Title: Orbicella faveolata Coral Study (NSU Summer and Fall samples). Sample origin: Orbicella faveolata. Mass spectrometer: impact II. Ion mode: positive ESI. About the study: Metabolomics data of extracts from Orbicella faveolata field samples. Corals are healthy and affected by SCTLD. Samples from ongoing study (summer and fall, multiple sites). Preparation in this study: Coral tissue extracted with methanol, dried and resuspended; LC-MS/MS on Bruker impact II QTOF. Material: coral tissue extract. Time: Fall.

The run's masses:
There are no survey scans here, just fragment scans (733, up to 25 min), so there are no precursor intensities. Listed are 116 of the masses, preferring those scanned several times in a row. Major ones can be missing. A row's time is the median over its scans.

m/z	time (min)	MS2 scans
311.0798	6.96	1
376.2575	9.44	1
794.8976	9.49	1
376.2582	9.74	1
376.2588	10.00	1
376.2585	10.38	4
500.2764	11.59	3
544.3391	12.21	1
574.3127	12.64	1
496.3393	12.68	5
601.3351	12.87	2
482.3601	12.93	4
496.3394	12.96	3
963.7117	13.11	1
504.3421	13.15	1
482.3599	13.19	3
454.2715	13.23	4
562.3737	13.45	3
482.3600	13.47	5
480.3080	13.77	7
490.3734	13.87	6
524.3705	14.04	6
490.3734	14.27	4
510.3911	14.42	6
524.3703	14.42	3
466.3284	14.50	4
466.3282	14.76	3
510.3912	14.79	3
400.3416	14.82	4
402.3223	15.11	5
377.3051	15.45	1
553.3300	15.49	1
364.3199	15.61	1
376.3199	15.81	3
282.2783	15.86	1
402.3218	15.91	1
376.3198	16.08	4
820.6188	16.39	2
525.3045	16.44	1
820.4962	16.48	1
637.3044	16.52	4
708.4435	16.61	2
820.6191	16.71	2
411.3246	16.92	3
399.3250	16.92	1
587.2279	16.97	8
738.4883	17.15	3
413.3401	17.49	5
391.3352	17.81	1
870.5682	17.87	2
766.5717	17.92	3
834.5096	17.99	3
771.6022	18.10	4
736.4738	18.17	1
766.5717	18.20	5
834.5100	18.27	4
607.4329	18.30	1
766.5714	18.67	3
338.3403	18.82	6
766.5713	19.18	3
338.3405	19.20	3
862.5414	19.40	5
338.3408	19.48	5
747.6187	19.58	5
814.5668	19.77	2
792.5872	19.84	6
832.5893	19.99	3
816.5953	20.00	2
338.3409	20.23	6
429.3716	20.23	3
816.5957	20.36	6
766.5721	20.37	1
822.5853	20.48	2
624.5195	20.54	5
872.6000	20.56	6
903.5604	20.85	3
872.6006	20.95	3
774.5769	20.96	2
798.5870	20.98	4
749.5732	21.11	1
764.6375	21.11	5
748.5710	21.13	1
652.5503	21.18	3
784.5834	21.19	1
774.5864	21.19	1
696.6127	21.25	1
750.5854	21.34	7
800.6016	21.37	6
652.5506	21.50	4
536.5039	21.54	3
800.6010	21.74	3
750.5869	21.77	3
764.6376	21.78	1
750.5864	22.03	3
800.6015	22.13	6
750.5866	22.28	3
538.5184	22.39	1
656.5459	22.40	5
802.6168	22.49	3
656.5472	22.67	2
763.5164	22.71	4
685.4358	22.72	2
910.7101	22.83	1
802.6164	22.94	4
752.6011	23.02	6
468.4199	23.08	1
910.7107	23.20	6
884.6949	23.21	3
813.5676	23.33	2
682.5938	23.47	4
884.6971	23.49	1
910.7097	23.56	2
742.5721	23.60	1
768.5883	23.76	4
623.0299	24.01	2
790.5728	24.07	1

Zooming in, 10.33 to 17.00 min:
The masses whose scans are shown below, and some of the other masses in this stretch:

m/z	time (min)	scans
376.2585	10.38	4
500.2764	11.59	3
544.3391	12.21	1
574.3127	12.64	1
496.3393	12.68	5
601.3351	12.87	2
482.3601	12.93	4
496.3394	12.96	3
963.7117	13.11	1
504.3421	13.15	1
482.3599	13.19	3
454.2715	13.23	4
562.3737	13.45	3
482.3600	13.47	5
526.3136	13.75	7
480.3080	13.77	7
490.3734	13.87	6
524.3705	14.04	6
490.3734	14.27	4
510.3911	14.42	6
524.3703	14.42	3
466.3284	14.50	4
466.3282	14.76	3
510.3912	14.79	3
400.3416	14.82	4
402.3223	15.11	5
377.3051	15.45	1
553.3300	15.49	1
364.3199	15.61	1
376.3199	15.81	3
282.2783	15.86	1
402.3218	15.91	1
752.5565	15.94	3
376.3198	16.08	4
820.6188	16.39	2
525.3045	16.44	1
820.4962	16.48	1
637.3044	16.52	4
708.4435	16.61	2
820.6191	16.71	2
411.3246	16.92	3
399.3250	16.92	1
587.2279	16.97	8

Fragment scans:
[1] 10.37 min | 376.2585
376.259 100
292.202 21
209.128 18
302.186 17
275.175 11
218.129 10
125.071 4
[M+H]+ of C21H33N3O3; best candidate, uncertain: CC(C)(C)C(=O)Nc1cc(NC(=O)C(C)(C)C)cc(NC(=O)C(C)(C)C)c1.
Chance of each structure for C21H33N3O3 [M+H]+: CC(C)(C)C(=O)Nc1cc(NC(=O)C(C)(C)C)cc(NC(=O)C(C)(C)C)c1: 0.68 | other: 0.32
Fragment ions: 125.071: C6H9N2O+ | 209.128: C11H17N2O2+ (loss of C10H17NO) | 218.129: C12H16N3O+ (loss of C9H18O2) | 275.175: C16H23N2O2+ (loss of C5H11NO) | 292.202: C16H26N3O2+ (loss of C5H8O) | 302.186: C17H24N3O2+ (loss of C4H10O) | 376.259: C21H34N3O3+ precursor

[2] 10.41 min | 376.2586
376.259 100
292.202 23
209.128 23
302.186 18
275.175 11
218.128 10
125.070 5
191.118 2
[M+H]+ of C21H33N3O3; best candidate, uncertain: CC(C)(C)C(=O)Nc1cc(NC(=O)C(C)(C)C)cc(NC(=O)C(C)(C)C)c1.
Chance of each structure for C21H33N3O3 [M+H]+: CC(C)(C)C(=O)Nc1cc(NC(=O)C(C)(C)C)cc(NC(=O)C(C)(C)C)c1: 0.69 | other: 0.31
Fragment ions: 125.070: C6H9N2O+ | 191.118: C11H15N2O+ (loss of C10H19NO2) | 209.128: C11H17N2O2+ (loss of C10H17NO) | 218.128: C12H16N3O+ (loss of C9H18O2) | 275.175: C16H23N2O2+ (loss of C5H11NO) | 292.202: C16H26N3O2+ (loss of C5H8O) | 302.186: C17H24N3O2+ (loss of C4H10O) | 376.259: C21H34N3O3+ precursor

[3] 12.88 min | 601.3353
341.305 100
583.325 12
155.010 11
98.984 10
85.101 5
Likely the lipid LPI 18:0 (C27H53O12P, [M+H]+).
Fragment ions: 85.101: C6H13+ | 98.984: H4O4P+ | 155.010: C3H8O5P+ | 341.305: C21H41O3+ | 583.325: C27H52O11P+ (loss of H2O)

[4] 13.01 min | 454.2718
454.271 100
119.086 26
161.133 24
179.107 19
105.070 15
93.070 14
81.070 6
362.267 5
Low-mass fragments fit 161.133 C12H17+, 119.086 C9H11+, 105.070 C8H9+, 93.070 C7H9+, 81.070 C6H9+. Tentative formulas, best first: C24H41NO5P+, score 0.22.

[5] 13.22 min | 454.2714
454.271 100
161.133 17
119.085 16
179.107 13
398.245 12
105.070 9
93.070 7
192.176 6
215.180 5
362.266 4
Low-mass fragments fit 161.133 C12H17+, 119.085 C9H11+, 105.070 C8H9+, 93.070 C7H9+.

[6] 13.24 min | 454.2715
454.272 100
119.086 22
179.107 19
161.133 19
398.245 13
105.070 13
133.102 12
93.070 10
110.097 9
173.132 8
Low-mass fragments fit 173.132 C13H17+, 161.133 C12H17+, 133.102 C10H13+, 119.086 C9H11+, 110.097 C7H12N+, 105.070 C8H9+, 93.070 C7H9+. Tentative formulas, best first: C24H41NO5P+, score 0.22.

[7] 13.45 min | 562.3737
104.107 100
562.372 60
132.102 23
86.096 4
Tentatively LDGCC 22:6, CCC=CCC=CCC=CCC=CCC=CCC=CCCC(=O)OCC(O)COC(OCC[N+](C)(C)C)C(=O)[O-] or a related isomer (C32H51NO7, [M+H]+). Class: Glycerolipids.
Fragment ions: 104.107: C5H14NO+ | 132.102: C6H14NO2+ | 562.372: C32H52NO7+ precursor

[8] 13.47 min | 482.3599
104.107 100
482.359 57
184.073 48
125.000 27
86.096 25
Likely the lipid LPC O-16:0 (C24H52NO6P, [M+H]+).
Fragment ions: 86.096: C5H12N+ | 104.107: C5H14NO+ | 125.000: C2H6O4P+ | 482.359: C24H53NO6P+ precursor

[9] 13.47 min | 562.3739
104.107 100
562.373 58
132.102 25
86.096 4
Tentatively LDGCC 22:6, CCC=CCC=CCC=CCC=CCC=CCC=CCCC(=O)OCC(O)COC(OCC[N+](C)(C)C)C(=O)[O-] or a related isomer (C32H51NO7, [M+H]+). Class: Glycerolipids.
Fragment ions: 86.096: C5H12N+ | 104.107: C5H14NO+ | 132.102: C6H14NO2+ | 562.373: C32H52NO7+ precursor

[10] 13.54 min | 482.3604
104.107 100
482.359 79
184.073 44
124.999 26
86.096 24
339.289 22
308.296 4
Likely the lipid LPC O-16:0 (C24H52NO6P, [M+H]+).
Fragment ions: 86.096: C5H12N+ | 104.107: C5H14NO+ | 124.999: C2H6O4P+ | 339.289: C21H39O3+ | 482.359: C24H53NO6P+ precursor

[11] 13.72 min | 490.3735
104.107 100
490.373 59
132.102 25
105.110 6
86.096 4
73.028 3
Likely LDGCC 16:0, CCCCCCCCCCCCCCCC(=O)OCC(O)COC(OCC[N+](C)(C)C)C(=O)[O-] or a close isomer (C26H51NO7, [M+H]+).
Fragment ions: 86.096: C5H12N+ | 104.107: C5H14NO+ | 132.102: C6H14NO2+ | 490.373: C26H52NO7+ precursor

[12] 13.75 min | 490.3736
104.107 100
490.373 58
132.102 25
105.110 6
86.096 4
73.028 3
Likely LDGCC 16:0, CCCCCCCCCCCCCCCC(=O)OCC(O)COC(OCC[N+](C)(C)C)C(=O)[O-] or a close isomer (C26H51NO7, [M+H]+).
Fragment ions: 86.096: C5H12N+ | 104.107: C5H14NO+ | 132.102: C6H14NO2+ | 490.373: C26H52NO7+ precursor

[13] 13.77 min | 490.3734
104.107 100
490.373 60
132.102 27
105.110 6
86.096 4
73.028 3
Likely LDGCC 16:0, CCCCCCCCCCCCCCCC(=O)OCC(O)COC(OCC[N+](C)(C)C)C(=O)[O-] or a close isomer (C26H51NO7, [M+H]+).
Fragment ions: 86.096: C5H12N+ | 104.107: C5H14NO+ | 132.102: C6H14NO2+ | 490.373: C26H52NO7+ precursor

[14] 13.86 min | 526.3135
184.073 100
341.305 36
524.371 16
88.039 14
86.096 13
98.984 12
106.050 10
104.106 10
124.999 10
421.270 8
A weak lead: LPS 18:0, C24H48NO9P, [M+H]+.
Fragment ions: 86.096: C5H12N+ | 88.039: C3H6NO2+ | 98.984: H4O4P+ | 104.106: C5H14NO+ | 106.050: C3H8NO3+ | 124.999: C2H6O4P+ | 341.305: C21H41O3+ (loss of C3H8NO6P) | 421.270: C21H42O6P+ (loss of C3H7NO3)

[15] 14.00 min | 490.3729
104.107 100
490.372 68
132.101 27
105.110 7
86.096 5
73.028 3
Likely LDGCC 16:0, CCCCCCCCCCCCCCCC(=O)OCC(O)COC(OCC[N+](C)(C)C)C(=O)[O-] or a close isomer (C26H51NO7, [M+H]+).
Fragment ions: 86.096: C5H12N+ | 104.107: C5H14NO+ | 132.101: C6H14NO2+ | 490.372: C26H52NO7+ precursor

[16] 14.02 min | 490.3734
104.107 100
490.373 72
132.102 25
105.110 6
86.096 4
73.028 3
Likely LDGCC 16:0, CCCCCCCCCCCCCCCC(=O)OCC(O)COC(OCC[N+](C)(C)C)C(=O)[O-] or a close isomer (C26H51NO7, [M+H]+).
Fragment ions: 86.096: C5H12N+ | 104.107: C5H14NO+ | 132.102: C6H14NO2+ | 490.373: C26H52NO7+ precursor

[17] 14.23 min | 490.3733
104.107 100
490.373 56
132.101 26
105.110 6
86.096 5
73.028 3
Likely LDGCC 16:0, CCCCCCCCCCCCCCCC(=O)OCC(O)COC(OCC[N+](C)(C)C)C(=O)[O-] or a close isomer (C26H51NO7, [M+H]+).
Fragment ions: 86.096: C5H12N+ | 104.107: C5H14NO+ | 132.101: C6H14NO2+ | 490.373: C26H52NO7+ precursor

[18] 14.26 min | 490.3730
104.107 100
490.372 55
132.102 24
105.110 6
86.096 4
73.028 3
Likely LDGCC 16:0, CCCCCCCCCCCCCCCC(=O)OCC(O)COC(OCC[N+](C)(C)C)C(=O)[O-] or a close isomer (C26H51NO7, [M+H]+).
Fragment ions: 86.096: C5H12N+ | 104.107: C5H14NO+ | 132.102: C6H14NO2+ | 490.372: C26H52NO7+ precursor

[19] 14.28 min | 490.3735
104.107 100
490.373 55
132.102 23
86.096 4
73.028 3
Likely LDGCC 16:0, CCCCCCCCCCCCCCCC(=O)OCC(O)COC(OCC[N+](C)(C)C)C(=O)[O-] or a close isomer (C26H51NO7, [M+H]+).
Fragment ions: 104.107: C5H14NO+ | 132.102: C6H14NO2+ | 490.373: C26H52NO7+ precursor

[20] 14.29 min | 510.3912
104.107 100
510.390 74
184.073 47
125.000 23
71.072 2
Likely the lipid LPC O-18:0 (C26H56NO6P, [M+H]+).
Fragment ions: 104.107: C5H14NO+ | 125.000: C2H6O4P+ | 510.390: C26H57NO6P+ precursor

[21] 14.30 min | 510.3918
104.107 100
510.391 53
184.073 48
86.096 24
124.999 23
Likely the lipid LPC O-18:0 (C26H56NO6P, [M+H]+).
Fragment ions: 86.096: C5H12N+ | 104.107: C5H14NO+ | 124.999: C2H6O4P+ | 510.391: C26H57NO6P+ precursor

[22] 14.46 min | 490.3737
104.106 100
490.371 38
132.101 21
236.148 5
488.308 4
Likely LDGCC 16:0, CCCCCCCCCCCCCCCC(=O)OCC(O)COC(OCC[N+](C)(C)C)C(=O)[O-] or a close isomer (C26H51NO7, [M+H]+).
Fragment ions: 104.106: C5H14NO+ | 132.101: C6H14NO2+ | 236.148: C10H22NO5+ | 490.371: C26H52NO7+ precursor

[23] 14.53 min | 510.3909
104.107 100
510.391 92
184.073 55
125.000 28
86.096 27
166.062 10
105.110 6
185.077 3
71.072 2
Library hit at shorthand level: LPC O-18:0 | C26H56NO6P | [M+H]+. Branching and the place of the chain on the backbone are not determined.
Fragment ions: 86.096: C5H12N+ | 104.107: C5H14NO+ | 125.000: C2H6O4P+ | 166.062: C5H13NO3P+ | 510.391: C26H57NO6P+ precursor

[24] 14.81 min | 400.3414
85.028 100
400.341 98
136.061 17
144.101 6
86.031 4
Ion formula C23H46NO4+; adduct and structure open.
Fragment ions: 85.028: C4H5O2+ | 144.101: C7H14NO2+ | 400.341: C23H46NO4+ precursor

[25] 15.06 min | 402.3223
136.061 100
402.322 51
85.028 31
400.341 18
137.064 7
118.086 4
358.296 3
C23H40N5O+; most likely C23H39N5O as [M+H]+. No structure assigned.
Chance of each structure for C23H39N5O [M+H]+: CCCCCCCCCCCCCCCCCC(=O)Nc1ncnc2nc[nH]c12 (in silico): 0.20 | other: 0.80
Fragment ions: 136.061: C5H6N5+ | 402.322: C23H40N5O+ precursor

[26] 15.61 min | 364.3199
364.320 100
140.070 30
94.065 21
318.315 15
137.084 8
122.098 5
Ion formula C23H42NO2+; adduct and structure open.
Chance of each structure for C23H41NO2 [M+H]+: 2-ethyl-1-hexadecyl-3-hydroxypyridin-4-one, CCCCCCCCCCCCCCCCn1ccc(=O)c(O)c1CC: 0.21 | other: 0.79
Fragment ions: 94.065: C6H8N+ | 137.084: C8H11NO+• | 140.070: C7H10NO2+ | 318.315: C22H40N+ (loss of CH2O2) | 364.320: C23H42NO2+ precursor

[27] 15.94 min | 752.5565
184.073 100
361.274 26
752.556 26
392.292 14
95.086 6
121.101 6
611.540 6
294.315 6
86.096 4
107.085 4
Ion formula C43H79NO7P+; adduct and structure open.
Fragment ions: 86.096: C5H12N+ | 95.086: C7H11+ | 121.101: C9H13+ | 294.315: C20H40N+ | 361.274: C23H37O3+ | 611.540: C41H71O3+ (loss of C2H8NO4P) | 752.556: C43H79NO7P+ precursor

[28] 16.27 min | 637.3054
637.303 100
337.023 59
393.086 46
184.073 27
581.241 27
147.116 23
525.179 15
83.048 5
Precursor loses C4H8 to 581.241. Tentative formulas, best first: C29H49O15+, score 0.54. If right, neutral C29H48O15, [M+H]+. If C29H49O15+: assigned product ions: 581.241 C25H41O15+, 525.179 C21H33O15+, 393.086 C11H21O15+, 147.116 C11H15+, 83.048 C5H7O+.

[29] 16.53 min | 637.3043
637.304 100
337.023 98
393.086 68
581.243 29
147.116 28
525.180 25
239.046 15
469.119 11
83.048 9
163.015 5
[M+H]+ of C33H50O8P2; best candidate, uncertain: CC(C)(C)c1ccc(OP2(=O)OCC3(CO2)COP(=O)(Oc2ccc(C(C)(C)C)cc2C(C)(C)C)OC3)c(C(C)(C)C)c1.
Chance of each structure for C33H50O8P2 [M+H]+: CC(C)(C)c1ccc(OP2(=O)OCC3(CO2)COP(=O)(Oc2ccc(C(C)(C)C)cc2C(C)(C)C)OC3)c(C(C)(C)C)c1: 0.64 | other: 0.36
Fragment ions: 83.048: C5H7O+ | 147.116: C11H15+ | 163.015: C5H8O4P+ | 239.046: C11H12O4P+ | 337.023: C11H15O8P2+ | 393.086: C15H23O8P2+ | 469.119: C21H27O8P2+ (loss of C12H24) | 525.180: C25H35O8P2+ (loss of C8H16) | 581.243: C29H43O8P2+ (loss of C4H8) | 637.304: C33H51O8P2+ precursor

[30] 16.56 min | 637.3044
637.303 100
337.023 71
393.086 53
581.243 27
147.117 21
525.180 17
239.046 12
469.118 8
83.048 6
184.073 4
[M+H]+ of C33H50O8P2; best candidate, uncertain: CC(C)(C)c1ccc(OP2(=O)OCC3(CO2)COP(=O)(Oc2ccc(C(C)(C)C)cc2C(C)(C)C)OC3)c(C(C)(C)C)c1.
Chance of each structure for C33H50O8P2 [M+H]+: CC(C)(C)c1ccc(OP2(=O)OCC3(CO2)COP(=O)(Oc2ccc(C(C)(C)C)cc2C(C)(C)C)OC3)c(C(C)(C)C)c1: 0.64 | other: 0.36
Fragment ions: 83.048: C5H7O+ | 147.117: C11H15+ | 239.046: C11H12O4P+ | 337.023: C11H15O8P2+ | 393.086: C15H23O8P2+ | 469.118: C21H27O8P2+ (loss of C12H24) | 525.180: C25H35O8P2+ (loss of C8H16) | 581.243: C29H43O8P2+ (loss of C4H8) | 637.303: C33H51O8P2+ precursor

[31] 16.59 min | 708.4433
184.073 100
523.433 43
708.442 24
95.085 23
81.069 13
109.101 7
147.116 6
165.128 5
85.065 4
A weak lead: PS 29:1;O, C35H66NO11P, [M+H]+.
Fragment ions: 81.069: C6H9+ | 95.085: C7H11+ | 109.101: C8H13+ | 147.116: C11H15+ | 165.128: C11H17O+ | 523.433: C32H59O5+ (loss of C3H8NO6P) | 708.442: C35H67NO11P+ precursor

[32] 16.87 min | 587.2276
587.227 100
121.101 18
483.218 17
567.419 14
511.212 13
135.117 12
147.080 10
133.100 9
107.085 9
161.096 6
Tentative composition C25H40NaO14+. A better scan would help confirm this.
Fragment ions: 107.085: C8H11+ | 121.101: C9H13+ | 133.100: C10H13+ | 135.117: C10H15+ | 147.080: C10H11O+ | 161.096: C11H13O+ | 483.218: C22H36NaO10+ (loss of C3H4O4) | 511.212: C23H36NaO11+ (loss of C2H4O3) | 587.227: C25H40NaO14+ precursor

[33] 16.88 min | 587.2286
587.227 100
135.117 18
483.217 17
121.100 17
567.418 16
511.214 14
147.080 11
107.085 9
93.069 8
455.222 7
Tentative composition C25H40NaO14+. A better scan would help confirm this.
Fragment ions: 93.069: C7H9+ | 107.085: C8H11+ | 121.100: C9H13+ | 135.117: C10H15+ | 147.080: C10H11O+ | 455.222: C21H36NaO9+ (loss of C4H4O5) | 483.217: C22H36NaO10+ (loss of C3H4O4) | 587.227: C25H40NaO14+ precursor

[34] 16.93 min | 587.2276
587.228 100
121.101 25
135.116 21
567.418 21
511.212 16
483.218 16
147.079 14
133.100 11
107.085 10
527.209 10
Tentative composition C25H40NaO14+. A better scan would help confirm this.
Fragment ions: 107.085: C8H11+ | 121.101: C9H13+ | 133.100: C10H13+ | 135.116: C10H15+ | 147.079: C10H11O+ | 483.218: C22H36NaO10+ (loss of C3H4O4) | 511.212: C23H36NaO11+ (loss of C2H4O3) | 527.209: C23H36NaO12+ (loss of C2H4O2) | 587.228: C25H40NaO14+ precursor

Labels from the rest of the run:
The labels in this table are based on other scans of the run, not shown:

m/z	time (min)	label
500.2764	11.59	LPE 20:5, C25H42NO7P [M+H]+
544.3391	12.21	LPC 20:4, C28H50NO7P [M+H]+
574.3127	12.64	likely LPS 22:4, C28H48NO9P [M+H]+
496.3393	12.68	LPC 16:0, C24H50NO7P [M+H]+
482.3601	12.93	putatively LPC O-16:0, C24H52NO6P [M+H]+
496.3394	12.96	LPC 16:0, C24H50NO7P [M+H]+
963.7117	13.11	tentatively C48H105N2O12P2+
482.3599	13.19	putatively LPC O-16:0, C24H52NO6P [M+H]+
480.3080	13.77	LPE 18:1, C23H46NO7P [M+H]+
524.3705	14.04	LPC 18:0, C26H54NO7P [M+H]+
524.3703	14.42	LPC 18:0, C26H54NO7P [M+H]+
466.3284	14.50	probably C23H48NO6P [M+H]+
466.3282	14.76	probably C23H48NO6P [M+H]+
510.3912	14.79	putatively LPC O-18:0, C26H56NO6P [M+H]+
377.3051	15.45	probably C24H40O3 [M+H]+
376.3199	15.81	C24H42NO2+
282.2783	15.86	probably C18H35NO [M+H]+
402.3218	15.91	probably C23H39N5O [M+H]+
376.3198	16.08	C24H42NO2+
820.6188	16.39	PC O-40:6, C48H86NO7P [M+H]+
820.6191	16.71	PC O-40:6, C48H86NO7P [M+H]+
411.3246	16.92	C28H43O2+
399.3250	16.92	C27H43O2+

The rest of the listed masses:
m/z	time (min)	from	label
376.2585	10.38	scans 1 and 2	tentatively CC(C)(C)C(=O)Nc1cc(NC(=O)C(C)(C)C)cc(NC(=O)C(C)(C)C)c1, C21H33N3O3 [M+H]+, usually a lab contaminant
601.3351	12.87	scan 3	likely LPI 18:0, C27H53O12P [M+H]+
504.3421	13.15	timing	probably [M+Na]+ of the molecule that gives 482.3599 (putatively LPC O-16:0)
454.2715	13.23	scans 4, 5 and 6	unknown
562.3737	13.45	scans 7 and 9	tentatively LDGCC 22:6 or an isomer, C32H51NO7 [M+H]+
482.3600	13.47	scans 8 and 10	likely LPC O-16:0, C24H52NO6P [M+H]+
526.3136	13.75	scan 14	tentatively LPS 18:0, C24H48NO9P [M+H]+
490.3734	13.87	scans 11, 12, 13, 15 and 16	likely LDGCC 16:0 or an isomer, C26H51NO7 [M+H]+
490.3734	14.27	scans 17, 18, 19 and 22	likely LDGCC 16:0 or an isomer, C26H51NO7 [M+H]+
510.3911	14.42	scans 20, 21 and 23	likely LPC O-18:0, C26H56NO6P [M+H]+
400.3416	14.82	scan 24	C23H46NO4+
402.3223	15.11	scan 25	probably C23H39N5O [M+H]+
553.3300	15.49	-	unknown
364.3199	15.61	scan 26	C23H42NO2+
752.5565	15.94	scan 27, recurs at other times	C43H79NO7P+ (perhaps background, or a peak's tail)
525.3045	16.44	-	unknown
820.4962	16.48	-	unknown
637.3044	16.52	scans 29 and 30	tentatively CC(C)(C)c1ccc(OP2(=O)OCC3(CO2)COP(=O)(Oc2ccc(C(C)(C)C)cc2C(C)(C)C)OC3)c(C(C)(C)C)c1, C33H50O8P2 [M+H]+, usually a lab contaminant
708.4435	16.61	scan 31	tentatively PS 29:1;O, C35H66NO11P [M+H]+
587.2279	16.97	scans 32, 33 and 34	tentatively C25H40NaO14+

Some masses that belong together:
- At 13.19 min, 2 masses probably come from one molecule, putatively LPC O-16:0 (C24H52NO6P): 482.3599 [M+H]+ and 504.3421 [M+Na]+.